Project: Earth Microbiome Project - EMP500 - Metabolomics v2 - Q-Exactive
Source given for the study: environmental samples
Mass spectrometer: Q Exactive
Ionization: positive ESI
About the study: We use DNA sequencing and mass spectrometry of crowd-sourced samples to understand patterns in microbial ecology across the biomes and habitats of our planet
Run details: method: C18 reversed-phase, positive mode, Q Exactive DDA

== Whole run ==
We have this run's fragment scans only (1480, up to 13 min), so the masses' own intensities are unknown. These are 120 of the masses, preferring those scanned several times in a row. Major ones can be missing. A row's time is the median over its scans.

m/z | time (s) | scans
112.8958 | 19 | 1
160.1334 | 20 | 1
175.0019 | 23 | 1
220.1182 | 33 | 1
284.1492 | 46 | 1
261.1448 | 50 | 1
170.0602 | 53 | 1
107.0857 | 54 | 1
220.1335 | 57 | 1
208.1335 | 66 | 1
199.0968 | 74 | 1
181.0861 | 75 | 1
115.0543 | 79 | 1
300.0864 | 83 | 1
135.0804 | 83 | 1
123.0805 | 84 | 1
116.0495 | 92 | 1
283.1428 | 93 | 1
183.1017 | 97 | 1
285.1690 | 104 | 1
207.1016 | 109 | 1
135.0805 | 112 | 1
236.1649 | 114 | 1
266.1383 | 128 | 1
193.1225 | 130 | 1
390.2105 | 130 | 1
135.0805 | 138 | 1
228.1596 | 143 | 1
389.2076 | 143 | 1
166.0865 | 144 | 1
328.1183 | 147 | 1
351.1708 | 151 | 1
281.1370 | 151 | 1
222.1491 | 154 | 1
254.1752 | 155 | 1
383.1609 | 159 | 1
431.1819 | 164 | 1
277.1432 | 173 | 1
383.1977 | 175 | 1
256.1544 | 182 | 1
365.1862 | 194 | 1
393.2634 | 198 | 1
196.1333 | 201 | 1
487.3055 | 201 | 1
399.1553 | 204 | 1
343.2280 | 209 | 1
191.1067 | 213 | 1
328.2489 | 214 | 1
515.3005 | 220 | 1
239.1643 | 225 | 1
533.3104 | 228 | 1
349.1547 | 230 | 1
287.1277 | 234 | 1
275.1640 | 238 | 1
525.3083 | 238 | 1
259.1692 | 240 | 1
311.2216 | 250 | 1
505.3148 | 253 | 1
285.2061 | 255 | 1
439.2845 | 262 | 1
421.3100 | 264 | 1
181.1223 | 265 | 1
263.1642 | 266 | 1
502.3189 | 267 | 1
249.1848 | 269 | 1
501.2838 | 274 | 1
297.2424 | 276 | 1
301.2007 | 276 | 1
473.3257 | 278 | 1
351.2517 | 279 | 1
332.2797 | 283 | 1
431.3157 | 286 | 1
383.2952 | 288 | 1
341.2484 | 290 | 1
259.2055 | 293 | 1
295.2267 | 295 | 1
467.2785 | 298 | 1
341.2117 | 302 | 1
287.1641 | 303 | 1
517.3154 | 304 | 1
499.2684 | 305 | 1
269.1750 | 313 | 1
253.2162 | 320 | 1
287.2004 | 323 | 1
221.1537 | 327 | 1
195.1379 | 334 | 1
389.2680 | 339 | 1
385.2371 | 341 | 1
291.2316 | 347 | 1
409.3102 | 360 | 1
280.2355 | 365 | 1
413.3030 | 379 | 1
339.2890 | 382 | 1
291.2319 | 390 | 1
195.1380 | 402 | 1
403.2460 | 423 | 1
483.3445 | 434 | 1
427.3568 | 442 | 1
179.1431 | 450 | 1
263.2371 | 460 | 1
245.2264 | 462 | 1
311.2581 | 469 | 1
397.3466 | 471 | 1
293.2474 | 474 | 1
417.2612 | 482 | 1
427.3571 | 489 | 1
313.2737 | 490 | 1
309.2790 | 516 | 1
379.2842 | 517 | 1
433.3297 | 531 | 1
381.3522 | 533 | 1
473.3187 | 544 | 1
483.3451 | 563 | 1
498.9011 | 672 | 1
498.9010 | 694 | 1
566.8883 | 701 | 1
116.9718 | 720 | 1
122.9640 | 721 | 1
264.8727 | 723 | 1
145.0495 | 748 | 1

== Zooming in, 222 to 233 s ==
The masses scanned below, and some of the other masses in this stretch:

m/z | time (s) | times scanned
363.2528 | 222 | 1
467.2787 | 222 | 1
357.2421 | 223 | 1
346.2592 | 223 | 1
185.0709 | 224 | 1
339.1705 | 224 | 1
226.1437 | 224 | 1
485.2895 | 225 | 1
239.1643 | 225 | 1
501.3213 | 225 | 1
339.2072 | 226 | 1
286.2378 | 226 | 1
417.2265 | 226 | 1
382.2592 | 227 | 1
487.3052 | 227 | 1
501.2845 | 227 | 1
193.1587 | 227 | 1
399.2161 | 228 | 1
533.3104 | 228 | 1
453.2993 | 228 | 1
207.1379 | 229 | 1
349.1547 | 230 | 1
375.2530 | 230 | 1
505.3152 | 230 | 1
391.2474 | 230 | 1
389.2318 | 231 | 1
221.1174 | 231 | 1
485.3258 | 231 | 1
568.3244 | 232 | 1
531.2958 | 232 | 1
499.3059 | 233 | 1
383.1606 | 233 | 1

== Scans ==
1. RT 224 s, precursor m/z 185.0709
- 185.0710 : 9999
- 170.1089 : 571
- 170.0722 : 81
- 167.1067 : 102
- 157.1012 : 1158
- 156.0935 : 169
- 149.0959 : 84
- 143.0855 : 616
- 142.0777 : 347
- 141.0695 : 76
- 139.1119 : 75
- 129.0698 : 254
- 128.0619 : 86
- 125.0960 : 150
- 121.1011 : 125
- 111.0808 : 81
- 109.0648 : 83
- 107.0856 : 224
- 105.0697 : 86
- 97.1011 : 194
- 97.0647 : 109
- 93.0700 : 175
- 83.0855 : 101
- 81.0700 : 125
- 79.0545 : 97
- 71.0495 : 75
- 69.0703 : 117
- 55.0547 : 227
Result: Low-mass fragments fit 149.0959 C10H13O+, 141.0695 C11H9+, 129.0698 C10H9+, 125.0960 C8H13O+, 109.0648 C7H9O+, 107.0856 C8H11+, 105.0697 C8H9+, 97.1011 C7H13+, 97.0647 C6H9O+, 93.0700 C7H9+, 83.0855 C6H11+, 81.0700 C6H9+, 79.0545 C6H7+, 69.0703 C5H9+, 55.0547 C4H7+.

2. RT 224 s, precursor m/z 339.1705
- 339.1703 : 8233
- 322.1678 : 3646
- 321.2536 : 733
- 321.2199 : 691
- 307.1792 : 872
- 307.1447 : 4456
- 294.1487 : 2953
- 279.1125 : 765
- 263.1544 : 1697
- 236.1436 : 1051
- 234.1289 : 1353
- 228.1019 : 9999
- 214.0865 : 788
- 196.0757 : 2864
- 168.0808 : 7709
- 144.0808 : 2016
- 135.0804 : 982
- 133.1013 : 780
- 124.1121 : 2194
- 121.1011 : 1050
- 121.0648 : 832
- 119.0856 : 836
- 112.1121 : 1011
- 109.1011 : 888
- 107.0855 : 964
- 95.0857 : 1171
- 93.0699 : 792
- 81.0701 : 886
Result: Likely formula C20H22N2O3 ([M+H]+, ion C20H23N2O3+).
Fragment ions: m/z 339.1703 C20H23N2O3+ precursor | m/z 322.1678 C20H22N2O2+• | m/z 307.1447 C19H19N2O2+ | m/z 294.1487 C19H20NO2+ | m/z 279.1125 C17H15N2O2+ | m/z 263.1544 C18H19N2+ | m/z 236.1436 C17H18N+ | m/z 228.1019 C14H14NO2+ | m/z 214.0865 C13H12NO2+ | m/z 196.0757 C13H10NO+ | m/z 168.0808 C12H10N+ | m/z 144.0808 C10H10N+ | m/z 124.1121 C8H14N+ | m/z 121.0648 C8H9O+ | m/z 119.0856 C9H11+ | m/z 112.1121 C7H14N+ | m/z 109.1011 C8H13+ | m/z 107.0855 C8H11+ | m/z 95.0857 C7H11+ | m/z 93.0699 C7H9+ | m/z 81.0701 C6H9+
Candidates for C20H22N2O3 [M+H]+, with the chance of each: CC=C1C[N+]2([O-])CCc3c4n(c5ccccc35)C(C(=O)OC)C1CC42 7% | CC=C1C[N+]2([O-])CCC34C(=Nc5ccccc53)C2CC1C4C(=O)OC 5% | Condylocarpine N-oxide, CC=C1C2CC[N+]3([O-])CCC4(C(=Nc5ccccc54)C2C(=O)OC)C13 5% | other 83%

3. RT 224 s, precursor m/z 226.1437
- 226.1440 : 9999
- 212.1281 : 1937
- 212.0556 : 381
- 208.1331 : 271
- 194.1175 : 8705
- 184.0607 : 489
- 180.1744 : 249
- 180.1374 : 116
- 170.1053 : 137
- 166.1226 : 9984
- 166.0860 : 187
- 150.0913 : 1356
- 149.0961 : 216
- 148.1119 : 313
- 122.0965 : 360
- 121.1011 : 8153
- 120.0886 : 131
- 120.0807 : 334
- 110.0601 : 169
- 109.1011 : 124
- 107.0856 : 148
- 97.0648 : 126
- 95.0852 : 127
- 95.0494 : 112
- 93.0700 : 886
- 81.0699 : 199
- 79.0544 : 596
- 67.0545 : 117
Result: Likely formula C12H19NO3 ([M+H]+, ion C12H20NO3+).
Fragment ions: m/z 226.1440 C12H20NO3+ precursor | m/z 212.1281 C11H18NO3+ | m/z 194.1175 C11H16NO2+ | m/z 166.1226 C10H16NO+ | m/z 150.0913 C9H12NO+ | m/z 93.0700 C7H9+ | m/z 79.0544 C6H7+

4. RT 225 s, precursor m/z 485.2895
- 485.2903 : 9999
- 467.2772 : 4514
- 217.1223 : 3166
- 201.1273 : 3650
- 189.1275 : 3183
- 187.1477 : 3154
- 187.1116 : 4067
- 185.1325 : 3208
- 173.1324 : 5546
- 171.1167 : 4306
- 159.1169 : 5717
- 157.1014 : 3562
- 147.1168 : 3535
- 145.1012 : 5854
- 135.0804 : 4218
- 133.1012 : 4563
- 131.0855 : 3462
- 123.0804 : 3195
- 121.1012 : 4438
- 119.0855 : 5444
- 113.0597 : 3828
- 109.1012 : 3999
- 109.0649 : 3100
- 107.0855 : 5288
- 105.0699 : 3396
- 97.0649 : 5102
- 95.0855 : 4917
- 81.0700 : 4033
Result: Ion formula C29H41O6+; adduct and structure open.
Fragment ions: m/z 485.2903 C29H41O6+ precursor | m/z 217.1223 C14H17O2+ | m/z 201.1273 C14H17O+ | m/z 189.1275 C13H17O+ | m/z 187.1477 C14H19+ | m/z 187.1116 C13H15O+ | m/z 185.1325 C14H17+ | m/z 171.1167 C13H15+ | m/z 119.0855 C9H11+ | m/z 113.0597 C6H9O2+ | m/z 109.1012 C8H13+ | m/z 109.0649 C7H9O+ | m/z 107.0855 C8H11+ | m/z 105.0699 C8H9+ | m/z 97.0649 C6H9O+ | m/z 95.0855 C7H11+ | m/z 81.0700 C6H9+

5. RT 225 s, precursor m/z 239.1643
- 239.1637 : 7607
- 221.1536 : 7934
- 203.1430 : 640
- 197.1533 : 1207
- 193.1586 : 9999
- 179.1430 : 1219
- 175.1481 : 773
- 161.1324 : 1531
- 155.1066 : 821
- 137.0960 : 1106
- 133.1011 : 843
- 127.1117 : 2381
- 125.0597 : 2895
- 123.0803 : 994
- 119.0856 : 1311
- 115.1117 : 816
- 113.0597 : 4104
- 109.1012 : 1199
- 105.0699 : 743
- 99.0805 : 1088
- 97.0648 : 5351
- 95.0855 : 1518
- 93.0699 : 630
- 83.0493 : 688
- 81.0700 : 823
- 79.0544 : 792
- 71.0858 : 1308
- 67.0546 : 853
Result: Ion formula C14H23O3+; adduct and structure open.
Fragment ions: m/z 239.1637 C14H23O3+ precursor | m/z 221.1536 C14H21O2+ | m/z 203.1430 C14H19O+ | m/z 197.1533 C12H21O2+ | m/z 193.1586 C13H21O+ | m/z 179.1430 C12H19O+ | m/z 175.1481 C13H19+ | m/z 155.1066 C9H15O2+ | m/z 137.0960 C9H13O+ | m/z 127.1117 C8H15O+ | m/z 125.0597 C7H9O2+ | m/z 119.0856 C9H11+ | m/z 115.1117 C7H15O+ | m/z 113.0597 C6H9O2+ | m/z 109.1012 C8H13+ | m/z 105.0699 C8H9+ | m/z 99.0805 C6H11O+ | m/z 97.0648 C6H9O+ | m/z 95.0855 C7H11+ | m/z 93.0699 C7H9+ | m/z 83.0493 C5H7O+ | m/z 81.0700 C6H9+ | m/z 79.0544 C6H7+ | m/z 71.0858 C5H11+ | m/z 67.0546 C5H7+
Candidates for C14H22O3 [M+H]+, with the chance of each: 3,4-Dimethyl-5-pentyl-2-furanpropanoic acid, CCCCCc1oc(CCC(=O)O)c(C)c1C 7% | other 93%

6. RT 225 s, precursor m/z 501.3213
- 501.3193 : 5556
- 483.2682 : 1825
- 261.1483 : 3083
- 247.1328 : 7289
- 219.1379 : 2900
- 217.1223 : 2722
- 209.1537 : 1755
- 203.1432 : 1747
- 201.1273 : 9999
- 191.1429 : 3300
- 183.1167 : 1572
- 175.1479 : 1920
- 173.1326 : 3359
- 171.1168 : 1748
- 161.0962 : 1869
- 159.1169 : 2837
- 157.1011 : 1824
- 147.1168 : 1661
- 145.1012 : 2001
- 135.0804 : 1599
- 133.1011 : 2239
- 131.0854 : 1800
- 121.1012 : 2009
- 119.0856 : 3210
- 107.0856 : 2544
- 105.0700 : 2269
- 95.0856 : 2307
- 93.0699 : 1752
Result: Likely formula C30H44O6 ([M+H]+, ion C30H45O6+).
Fragment ions: m/z 501.3193 C30H45O6+ precursor | m/z 261.1483 C16H21O3+ | m/z 247.1328 C15H19O3+ | m/z 219.1379 C14H19O2+ | m/z 217.1223 C14H17O2+ | m/z 209.1537 C13H21O2+ | m/z 203.1432 C14H19O+ | m/z 201.1273 C14H17O+ | m/z 191.1429 C13H19O+ | m/z 183.1167 C14H15+ | m/z 175.1479 C13H19+ | m/z 171.1168 C13H15+ | m/z 161.0962 C11H13O+ | m/z 119.0856 C9H11+ | m/z 107.0856 C8H11+ | m/z 105.0700 C8H9+ | m/z 95.0856 C7H11+ | m/z 93.0699 C7H9+
Candidates for C30H44O6 [M+H]+, with the chance of each: CC1CC(=O)C2(C)CCC3(C)C(=C(O)C(=O)C4C5(C)CCC(O)C(C)(C(=O)O)C5CCC43C)C2C1C 6% | C=C1CCC2(C(=O)O)CCC3(C)C(=CC(=O)C4C5(C)CC(O)C(O)C(C)(CO)C5CCC43C)C2C1C 5% | other 89%

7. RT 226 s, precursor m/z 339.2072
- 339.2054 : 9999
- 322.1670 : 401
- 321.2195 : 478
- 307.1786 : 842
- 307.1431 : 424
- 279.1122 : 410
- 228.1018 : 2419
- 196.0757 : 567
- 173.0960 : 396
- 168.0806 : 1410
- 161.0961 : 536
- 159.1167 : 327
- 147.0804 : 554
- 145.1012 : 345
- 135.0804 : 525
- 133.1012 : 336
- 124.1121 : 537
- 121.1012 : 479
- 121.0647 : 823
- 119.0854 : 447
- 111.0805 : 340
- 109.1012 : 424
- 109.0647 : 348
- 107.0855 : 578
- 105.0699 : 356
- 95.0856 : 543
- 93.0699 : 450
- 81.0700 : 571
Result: Ion formula probably C21H27N2O2+. This ion alone may not settle the call.
Fragment ions: m/z 339.2054 C21H27N2O2+ precursor | m/z 228.1018 C14H14NO2+ | m/z 196.0757 C13H10NO+ | m/z 173.0960 C12H13O+ | m/z 168.0806 C12H10N+ | m/z 161.0961 C11H13O+ | m/z 147.0804 C10H11O+ | m/z 124.1121 C8H14N+ | m/z 121.0647 C8H9O+ | m/z 119.0854 C9H11+ | m/z 111.0805 C7H11O+ | m/z 109.1012 C8H13+ | m/z 109.0647 C7H9O+ | m/z 107.0855 C8H11+ | m/z 105.0699 C8H9+ | m/z 95.0856 C7H11+ | m/z 93.0699 C7H9+ | m/z 81.0700 C6H9+

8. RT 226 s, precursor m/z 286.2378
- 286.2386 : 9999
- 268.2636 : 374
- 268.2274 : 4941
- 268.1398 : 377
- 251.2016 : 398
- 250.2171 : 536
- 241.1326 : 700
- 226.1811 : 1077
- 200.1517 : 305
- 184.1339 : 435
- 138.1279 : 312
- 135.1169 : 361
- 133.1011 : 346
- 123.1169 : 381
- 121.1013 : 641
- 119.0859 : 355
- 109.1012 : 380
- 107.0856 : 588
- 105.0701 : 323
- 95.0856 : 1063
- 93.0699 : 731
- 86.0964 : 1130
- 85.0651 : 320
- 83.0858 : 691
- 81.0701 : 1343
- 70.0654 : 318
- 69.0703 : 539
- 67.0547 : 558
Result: Ion formula C16H32NO3+; adduct and structure open.
Fragment ions: m/z 286.2386 C16H32NO3+ precursor | m/z 268.2274 C16H30NO2+ | m/z 251.2016 C16H27O2+ | m/z 250.2171 C16H28NO+ | m/z 226.1811 C13H24NO2+ | m/z 184.1339 C10H18NO2+ | m/z 138.1279 C9H16N+ | m/z 119.0859 C9H11+ | m/z 109.1012 C8H13+ | m/z 107.0856 C8H11+ | m/z 105.0701 C8H9+ | m/z 95.0856 C7H11+ | m/z 93.0699 C7H9+ | m/z 86.0964 C5H12N+ | m/z 85.0651 C5H9O+ | m/z 83.0858 C6H11+ | m/z 81.0701 C6H9+ | m/z 70.0654 C4H8N+ | m/z 69.0703 C5H9+ | m/z 67.0547 C5H7+

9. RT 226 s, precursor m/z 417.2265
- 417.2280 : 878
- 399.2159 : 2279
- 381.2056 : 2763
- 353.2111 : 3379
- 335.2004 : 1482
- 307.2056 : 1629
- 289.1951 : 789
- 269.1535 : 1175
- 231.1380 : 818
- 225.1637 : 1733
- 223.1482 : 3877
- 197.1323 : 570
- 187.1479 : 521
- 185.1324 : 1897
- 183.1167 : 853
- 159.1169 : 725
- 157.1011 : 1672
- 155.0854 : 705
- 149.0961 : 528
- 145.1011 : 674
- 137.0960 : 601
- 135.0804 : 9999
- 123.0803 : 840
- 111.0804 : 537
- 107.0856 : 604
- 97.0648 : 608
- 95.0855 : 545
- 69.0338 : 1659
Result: Ion formula probably C24H33O6+.
Fragment ions: m/z 417.2280 C24H33O6+ precursor | m/z 399.2159 C24H31O5+ | m/z 381.2056 C24H29O4+ | m/z 353.2111 C23H29O3+ | m/z 335.2004 C23H27O2+ | m/z 307.2056 C22H27O+ | m/z 289.1951 C22H25+ | m/z 269.1535 C18H21O2+ | m/z 231.1380 C15H19O2+ | m/z 225.1637 C17H21+ | m/z 223.1482 C17H19+ | m/z 197.1323 C15H17+ | m/z 187.1479 C14H19+ | m/z 185.1324 C14H17+ | m/z 183.1167 C14H15+ | m/z 155.0854 C12H11+ | m/z 149.0961 C10H13O+ | m/z 137.0960 C9H13O+ | m/z 111.0804 C7H11O+ | m/z 107.0856 C8H11+ | m/z 97.0648 C6H9O+ | m/z 95.0855 C7H11+ | m/z 69.0338 C4H5O+

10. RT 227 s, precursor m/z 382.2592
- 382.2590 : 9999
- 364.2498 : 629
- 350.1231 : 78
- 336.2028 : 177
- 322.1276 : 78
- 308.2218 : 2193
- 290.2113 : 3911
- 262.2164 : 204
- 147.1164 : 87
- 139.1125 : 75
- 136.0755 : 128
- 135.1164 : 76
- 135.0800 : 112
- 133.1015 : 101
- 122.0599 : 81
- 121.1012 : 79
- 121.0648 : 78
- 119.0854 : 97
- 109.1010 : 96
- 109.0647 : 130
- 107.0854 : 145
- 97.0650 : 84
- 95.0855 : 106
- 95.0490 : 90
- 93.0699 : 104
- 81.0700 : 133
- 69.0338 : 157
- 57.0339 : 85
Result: Likely formula C21H35NO5 ([M+H]+, ion C21H36NO5+).
Fragment ions: m/z 382.2590 C21H36NO5+ precursor | m/z 308.2218 C18H30NO3+ | m/z 290.2113 C18H28NO2+ | m/z 262.2164 C17H28NO+ | m/z 69.0338 C4H5O+

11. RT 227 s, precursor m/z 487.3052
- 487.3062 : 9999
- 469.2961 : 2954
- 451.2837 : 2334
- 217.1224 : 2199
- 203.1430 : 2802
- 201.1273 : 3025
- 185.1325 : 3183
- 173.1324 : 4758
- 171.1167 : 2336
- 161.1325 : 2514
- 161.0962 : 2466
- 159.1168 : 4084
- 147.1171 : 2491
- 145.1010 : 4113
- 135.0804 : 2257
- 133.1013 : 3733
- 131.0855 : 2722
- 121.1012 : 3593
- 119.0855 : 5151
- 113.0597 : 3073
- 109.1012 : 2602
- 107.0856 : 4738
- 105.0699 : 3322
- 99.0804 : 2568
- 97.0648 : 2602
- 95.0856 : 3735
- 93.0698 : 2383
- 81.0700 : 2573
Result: Ion formula C29H43O6+; adduct and structure open.
Fragment ions: m/z 487.3062 C29H43O6+ precursor | m/z 469.2961 C29H41O5+ | m/z 451.2837 C29H39O4+ | m/z 217.1224 C14H17O2+ | m/z 203.1430 C14H19O+ | m/z 201.1273 C14H17O+ | m/z 185.1325 C14H17+ | m/z 171.1167 C13H15+ | m/z 161.0962 C11H13O+ | m/z 119.0855 C9H11+ | m/z 113.0597 C6H9O2+ | m/z 109.1012 C8H13+ | m/z 107.0856 C8H11+ | m/z 105.0699 C8H9+ | m/z 99.0804 C6H11O+ | m/z 97.0648 C6H9O+ | m/z 95.0856 C7H11+ | m/z 93.0698 C7H9+ | m/z 81.0700 C6H9+

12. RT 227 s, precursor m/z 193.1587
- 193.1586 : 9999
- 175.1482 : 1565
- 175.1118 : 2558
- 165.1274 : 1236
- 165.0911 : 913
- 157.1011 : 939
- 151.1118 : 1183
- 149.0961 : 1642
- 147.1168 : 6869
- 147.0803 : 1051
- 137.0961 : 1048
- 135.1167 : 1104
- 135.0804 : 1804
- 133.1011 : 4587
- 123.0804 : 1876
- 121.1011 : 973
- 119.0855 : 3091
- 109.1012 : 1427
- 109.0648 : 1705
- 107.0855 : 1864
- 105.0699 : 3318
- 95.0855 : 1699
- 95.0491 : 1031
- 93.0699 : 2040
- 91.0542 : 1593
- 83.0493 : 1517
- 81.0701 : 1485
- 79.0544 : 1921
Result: Ion formula C13H21O+; adduct and structure open.
Fragment ions: m/z 193.1586 C13H21O+ precursor | m/z 175.1482 C13H19+ | m/z 165.1274 C11H17O+ | m/z 151.1118 C10H15O+ | m/z 149.0961 C10H13O+ | m/z 137.0961 C9H13O+ | m/z 119.0855 C9H11+ | m/z 109.1012 C8H13+ | m/z 109.0648 C7H9O+ | m/z 107.0855 C8H11+ | m/z 105.0699 C8H9+ | m/z 95.0855 C7H11+ | m/z 95.0491 C6H7O+ | m/z 93.0699 C7H9+ | m/z 91.0542 C7H7+ | m/z 83.0493 C5H7O+ | m/z 81.0701 C6H9+ | m/z 79.0544 C6H7+

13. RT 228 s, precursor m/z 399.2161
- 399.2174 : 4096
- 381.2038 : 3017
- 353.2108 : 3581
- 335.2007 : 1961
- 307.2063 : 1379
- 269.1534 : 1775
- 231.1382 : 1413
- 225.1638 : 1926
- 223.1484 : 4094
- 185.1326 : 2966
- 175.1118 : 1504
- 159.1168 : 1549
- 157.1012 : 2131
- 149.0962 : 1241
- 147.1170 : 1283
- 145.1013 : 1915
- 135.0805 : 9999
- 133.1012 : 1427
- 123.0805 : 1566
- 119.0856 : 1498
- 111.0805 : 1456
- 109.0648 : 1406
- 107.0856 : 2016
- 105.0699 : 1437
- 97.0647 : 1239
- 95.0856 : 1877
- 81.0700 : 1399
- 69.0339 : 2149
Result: Ion formula probably C24H31O5+.
Fragment ions: m/z 399.2174 C24H31O5+ precursor | m/z 353.2108 C23H29O3+ | m/z 335.2007 C23H27O2+ | m/z 307.2063 C22H27O+ | m/z 269.1534 C18H21O2+ | m/z 231.1382 C15H19O2+ | m/z 225.1638 C17H21+ | m/z 223.1484 C17H19+ | m/z 185.1326 C14H17+ | m/z 175.1118 C12H15O+ | m/z 149.0962 C10H13O+ | m/z 119.0856 C9H11+ | m/z 111.0805 C7H11O+ | m/z 109.0648 C7H9O+ | m/z 107.0856 C8H11+ | m/z 105.0699 C8H9+ | m/z 97.0647 C6H9O+ | m/z 95.0856 C7H11+ | m/z 81.0700 C6H9+ | m/z 69.0339 C4H5O+

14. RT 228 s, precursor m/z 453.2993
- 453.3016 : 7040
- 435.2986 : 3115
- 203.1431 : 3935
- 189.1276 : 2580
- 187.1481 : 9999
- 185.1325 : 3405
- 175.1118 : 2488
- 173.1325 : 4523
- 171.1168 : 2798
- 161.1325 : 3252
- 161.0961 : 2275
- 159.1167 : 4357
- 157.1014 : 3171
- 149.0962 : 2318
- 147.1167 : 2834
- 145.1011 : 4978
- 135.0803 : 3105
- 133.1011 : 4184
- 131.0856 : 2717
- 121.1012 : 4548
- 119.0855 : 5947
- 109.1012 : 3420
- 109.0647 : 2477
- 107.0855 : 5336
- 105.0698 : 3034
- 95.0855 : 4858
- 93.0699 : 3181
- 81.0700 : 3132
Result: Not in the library, but it fragments like a known compound (CC1(C(=O)O)CCC2(C)CCC3(C)C(=C2C1)CC(=O)C1C2(C)CCC(=O)C(C)(C)C2CCC13C) offset by -16.0313 = -CH4. Ion C29H41O4+, neutral C29H40O4. Treat the relationship as a lead only.
Fragment ions: m/z 453.3016 C29H41O4+ precursor | m/z 187.1481 C14H19+ | m/z 175.1118 C12H15O+ | m/z 171.1168 C13H15+ | m/z 161.0961 C11H13O+ | m/z 149.0962 C10H13O+ | m/z 119.0855 C9H11+ | m/z 109.1012 C8H13+ | m/z 109.0647 C7H9O+ | m/z 107.0855 C8H11+ | m/z 105.0698 C8H9+ | m/z 95.0855 C7H11+ | m/z 93.0699 C7H9+ | m/z 81.0700 C6H9+

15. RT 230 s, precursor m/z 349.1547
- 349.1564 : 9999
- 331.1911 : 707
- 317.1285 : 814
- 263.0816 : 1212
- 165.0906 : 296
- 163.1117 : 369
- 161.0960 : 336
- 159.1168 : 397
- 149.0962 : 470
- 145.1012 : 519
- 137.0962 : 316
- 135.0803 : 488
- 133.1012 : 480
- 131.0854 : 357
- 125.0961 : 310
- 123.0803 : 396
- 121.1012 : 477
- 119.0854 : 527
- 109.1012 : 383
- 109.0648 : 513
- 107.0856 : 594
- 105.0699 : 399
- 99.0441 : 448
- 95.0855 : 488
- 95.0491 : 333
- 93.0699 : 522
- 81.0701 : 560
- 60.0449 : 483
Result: Ion formula C21H21N2O3+; adduct and structure open. This scan alone may not settle the call.
Fragment ions: m/z 349.1564 C21H21N2O3+ precursor | m/z 317.1285 C20H17N2O2+ | m/z 263.0816 C16H11N2O2+ | m/z 165.0906 C10H13O2+ | m/z 163.1117 C11H15O+ | m/z 161.0960 C11H13O+ | m/z 149.0962 C10H13O+ | m/z 137.0962 C9H13O+ | m/z 125.0961 C8H13O+ | m/z 119.0854 C9H11+ | m/z 109.1012 C8H13+ | m/z 109.0648 C7H9O+ | m/z 107.0856 C8H11+ | m/z 105.0699 C8H9+ | m/z 99.0441 C5H7O2+ | m/z 95.0855 C7H11+ | m/z 95.0491 C6H7O+ | m/z 93.0699 C7H9+ | m/z 81.0701 C6H9+ | m/z 60.0449 C2H6NO+

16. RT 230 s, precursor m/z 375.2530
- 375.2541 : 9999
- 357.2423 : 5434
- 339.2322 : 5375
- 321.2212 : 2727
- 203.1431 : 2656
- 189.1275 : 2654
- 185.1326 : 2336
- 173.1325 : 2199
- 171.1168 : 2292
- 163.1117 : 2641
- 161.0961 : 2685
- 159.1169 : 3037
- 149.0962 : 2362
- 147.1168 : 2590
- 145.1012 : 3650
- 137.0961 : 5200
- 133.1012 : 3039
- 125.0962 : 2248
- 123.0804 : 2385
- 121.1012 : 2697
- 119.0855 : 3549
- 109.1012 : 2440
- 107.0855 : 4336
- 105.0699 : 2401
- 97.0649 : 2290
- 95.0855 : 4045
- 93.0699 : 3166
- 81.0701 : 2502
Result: Likely formula C23H34O4 ([M+H]+, ion C23H35O4+).
Fragment ions: m/z 375.2541 C23H35O4+ precursor | m/z 357.2423 C23H33O3+ | m/z 339.2322 C23H31O2+ | m/z 321.2212 C23H29O+ | m/z 203.1431 C14H19O+ | m/z 189.1275 C13H17O+ | m/z 185.1326 C14H17+ | m/z 171.1168 C13H15+ | m/z 163.1117 C11H15O+ | m/z 161.0961 C11H13O+ | m/z 149.0962 C10H13O+ | m/z 137.0961 C9H13O+ | m/z 125.0962 C8H13O+ | m/z 119.0855 C9H11+ | m/z 109.1012 C8H13+ | m/z 107.0855 C8H11+ | m/z 105.0699 C8H9+ | m/z 97.0649 C6H9O+ | m/z 95.0855 C7H11+ | m/z 93.0699 C7H9+ | m/z 81.0701 C6H9+

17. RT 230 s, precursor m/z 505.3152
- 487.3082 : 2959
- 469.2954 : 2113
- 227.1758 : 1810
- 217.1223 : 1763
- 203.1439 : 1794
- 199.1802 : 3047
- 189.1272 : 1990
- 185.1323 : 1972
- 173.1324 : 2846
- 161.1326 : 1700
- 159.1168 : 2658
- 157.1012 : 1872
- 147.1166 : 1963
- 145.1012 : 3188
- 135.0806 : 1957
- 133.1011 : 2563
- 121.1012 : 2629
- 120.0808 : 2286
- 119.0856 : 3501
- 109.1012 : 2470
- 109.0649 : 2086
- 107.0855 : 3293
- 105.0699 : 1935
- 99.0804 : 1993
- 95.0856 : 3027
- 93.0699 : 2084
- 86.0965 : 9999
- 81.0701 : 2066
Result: Low-mass fragments fit 120.0808 C8H10N+, 119.0856 C9H11+, 109.1012 C8H13+, 109.0649 C7H9O+, 107.0855 C8H11+, 105.0699 C8H9+, 99.0804 C6H11O+, 95.0856 C7H11+, 93.0699 C7H9+, 86.0965 C5H12N+, 81.0701 C6H9+. Commonly read as 120.0808 (phenylalanine immonium), 86.0965 (leucine or isoleucine immonium), though other structures fit. Ranked ion formulas (unconfirmed): C28H42N4NaO3+ 0.14.

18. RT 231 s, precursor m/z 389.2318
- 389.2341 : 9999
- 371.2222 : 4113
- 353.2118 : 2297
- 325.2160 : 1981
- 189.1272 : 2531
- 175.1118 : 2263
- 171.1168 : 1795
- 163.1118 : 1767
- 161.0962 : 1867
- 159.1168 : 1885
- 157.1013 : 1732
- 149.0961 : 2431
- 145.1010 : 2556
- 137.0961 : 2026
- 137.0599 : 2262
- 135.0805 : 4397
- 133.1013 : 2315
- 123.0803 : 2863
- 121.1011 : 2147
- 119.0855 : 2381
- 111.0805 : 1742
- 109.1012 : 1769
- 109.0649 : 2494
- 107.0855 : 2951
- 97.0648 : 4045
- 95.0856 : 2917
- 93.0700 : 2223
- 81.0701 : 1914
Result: Likely formula C23H32O5 ([M+H]+, ion C23H33O5+).
Fragment ions: m/z 389.2341 C23H33O5+ precursor | m/z 371.2222 C23H31O4+ | m/z 353.2118 C23H29O3+ | m/z 325.2160 C22H29O2+ | m/z 189.1272 C13H17O+ | m/z 175.1118 C12H15O+ | m/z 171.1168 C13H15+ | m/z 163.1118 C11H15O+ | m/z 161.0962 C11H13O+ | m/z 149.0961 C10H13O+ | m/z 137.0961 C9H13O+ | m/z 137.0599 C8H9O2+ | m/z 119.0855 C9H11+ | m/z 111.0805 C7H11O+ | m/z 109.1012 C8H13+ | m/z 109.0649 C7H9O+ | m/z 107.0855 C8H11+ | m/z 97.0648 C6H9O+ | m/z 95.0856 C7H11+ | m/z 93.0700 C7H9+ | m/z 81.0701 C6H9+
Candidates for C23H32O5 [M+H]+, with the chance of each: CC1CC2C(C(=O)CC3(C)C2CC(C)C3(O)C(=O)CO)C2(C)CCC(=O)C=C12 16% | CC1(C)C(=O)C(O)CC2C1=CCC1C2(C)C(=O)CC2(C)C(C=O)C(O)CC12C (in silico) 8% | CCC1CC2C3CCC4=CC(=O)CCC4(C)C3C(O)CC2(C=O)C1C(=O)CO 7% | CC1CC2C(C(O)CC3(C)C2CC(C)C3C(=O)C(=O)O)C2(C)CCC(=O)C=C12 7% | other 62%

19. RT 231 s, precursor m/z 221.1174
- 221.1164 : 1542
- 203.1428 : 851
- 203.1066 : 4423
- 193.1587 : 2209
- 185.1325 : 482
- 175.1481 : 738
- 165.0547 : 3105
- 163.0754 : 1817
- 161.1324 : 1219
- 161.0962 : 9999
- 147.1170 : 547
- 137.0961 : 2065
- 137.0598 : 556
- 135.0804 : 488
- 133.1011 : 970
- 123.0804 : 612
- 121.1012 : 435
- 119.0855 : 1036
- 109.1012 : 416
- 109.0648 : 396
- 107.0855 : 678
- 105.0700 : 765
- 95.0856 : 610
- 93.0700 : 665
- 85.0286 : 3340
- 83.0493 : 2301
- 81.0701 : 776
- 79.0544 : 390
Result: Ion formula C13H17O3+; adduct and structure open.
Fragment ions: m/z 221.1164 C13H17O3+ precursor | m/z 203.1066 C13H15O2+ | m/z 165.0547 C9H9O3+ | m/z 163.0754 C10H11O2+ | m/z 161.0962 C11H13O+ | m/z 137.0961 C9H13O+ | m/z 137.0598 C8H9O2+ | m/z 119.0855 C9H11+ | m/z 109.1012 C8H13+ | m/z 107.0855 C8H11+ | m/z 105.0700 C8H9+ | m/z 95.0856 C7H11+ | m/z 93.0700 C7H9+ | m/z 85.0286 C4H5O2+ | m/z 83.0493 C5H7O+ | m/z 81.0701 C6H9+

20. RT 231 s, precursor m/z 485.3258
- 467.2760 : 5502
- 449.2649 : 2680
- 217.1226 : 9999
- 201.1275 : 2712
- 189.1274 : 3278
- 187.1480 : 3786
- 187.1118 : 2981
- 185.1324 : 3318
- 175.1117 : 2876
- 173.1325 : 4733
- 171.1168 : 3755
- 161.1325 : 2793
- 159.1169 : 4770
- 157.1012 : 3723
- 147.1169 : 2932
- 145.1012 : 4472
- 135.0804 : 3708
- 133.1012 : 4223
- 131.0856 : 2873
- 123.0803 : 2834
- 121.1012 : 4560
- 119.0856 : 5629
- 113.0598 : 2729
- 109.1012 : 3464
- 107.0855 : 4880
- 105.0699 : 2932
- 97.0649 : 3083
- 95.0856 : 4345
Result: Ion formula C30H45O5+; adduct and structure open. This ion alone may not settle the call.
Fragment ions: m/z 217.1226 C14H17O2+ | m/z 201.1275 C14H17O+ | m/z 189.1274 C13H17O+ | m/z 187.1480 C14H19+ | m/z 187.1118 C13H15O+ | m/z 185.1324 C14H17+ | m/z 175.1117 C12H15O+ | m/z 171.1168 C13H15+ | m/z 119.0856 C9H11+ | m/z 113.0598 C6H9O2+ | m/z 109.1012 C8H13+ | m/z 107.0855 C8H11+ | m/z 105.0699 C8H9+ | m/z 97.0649 C6H9O+ | m/z 95.0856 C7H11+

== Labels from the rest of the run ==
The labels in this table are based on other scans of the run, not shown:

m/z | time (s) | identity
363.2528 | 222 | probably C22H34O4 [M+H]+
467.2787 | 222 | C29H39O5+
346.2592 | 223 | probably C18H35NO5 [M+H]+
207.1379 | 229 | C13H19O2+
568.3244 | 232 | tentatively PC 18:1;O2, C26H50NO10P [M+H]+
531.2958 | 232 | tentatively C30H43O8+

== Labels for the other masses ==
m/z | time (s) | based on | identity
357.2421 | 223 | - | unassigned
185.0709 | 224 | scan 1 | unassigned
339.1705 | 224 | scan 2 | probably C20H22N2O3 [M+H]+
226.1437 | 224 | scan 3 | probably C12H19NO3 [M+H]+
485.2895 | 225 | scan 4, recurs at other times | C29H41O6+ (perhaps background, or a peak's tail)
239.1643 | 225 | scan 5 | C14H23O3+
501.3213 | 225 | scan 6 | probably C30H44O6 [M+H]+
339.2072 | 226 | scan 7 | tentatively C21H27N2O2+
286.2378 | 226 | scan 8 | C16H32NO3+
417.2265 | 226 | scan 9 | tentatively C24H33O6+
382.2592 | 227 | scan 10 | probably C21H35NO5 [M+H]+
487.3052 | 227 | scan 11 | C29H43O6+
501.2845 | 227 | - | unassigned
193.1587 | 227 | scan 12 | C13H21O+
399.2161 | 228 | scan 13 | tentatively C24H31O5+
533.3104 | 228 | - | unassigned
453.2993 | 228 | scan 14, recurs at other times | C29H41O4+ (perhaps background, or a peak's tail)
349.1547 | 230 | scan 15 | probably C21H21N2O3+
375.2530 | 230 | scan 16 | probably C23H34O4 [M+H]+
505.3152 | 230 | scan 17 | unassigned
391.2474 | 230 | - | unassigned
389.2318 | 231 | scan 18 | probably C23H32O5 [M+H]+
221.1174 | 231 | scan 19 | C13H17O3+
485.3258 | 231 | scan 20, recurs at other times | probably C30H45O5+ (perhaps background, or a peak's tail)
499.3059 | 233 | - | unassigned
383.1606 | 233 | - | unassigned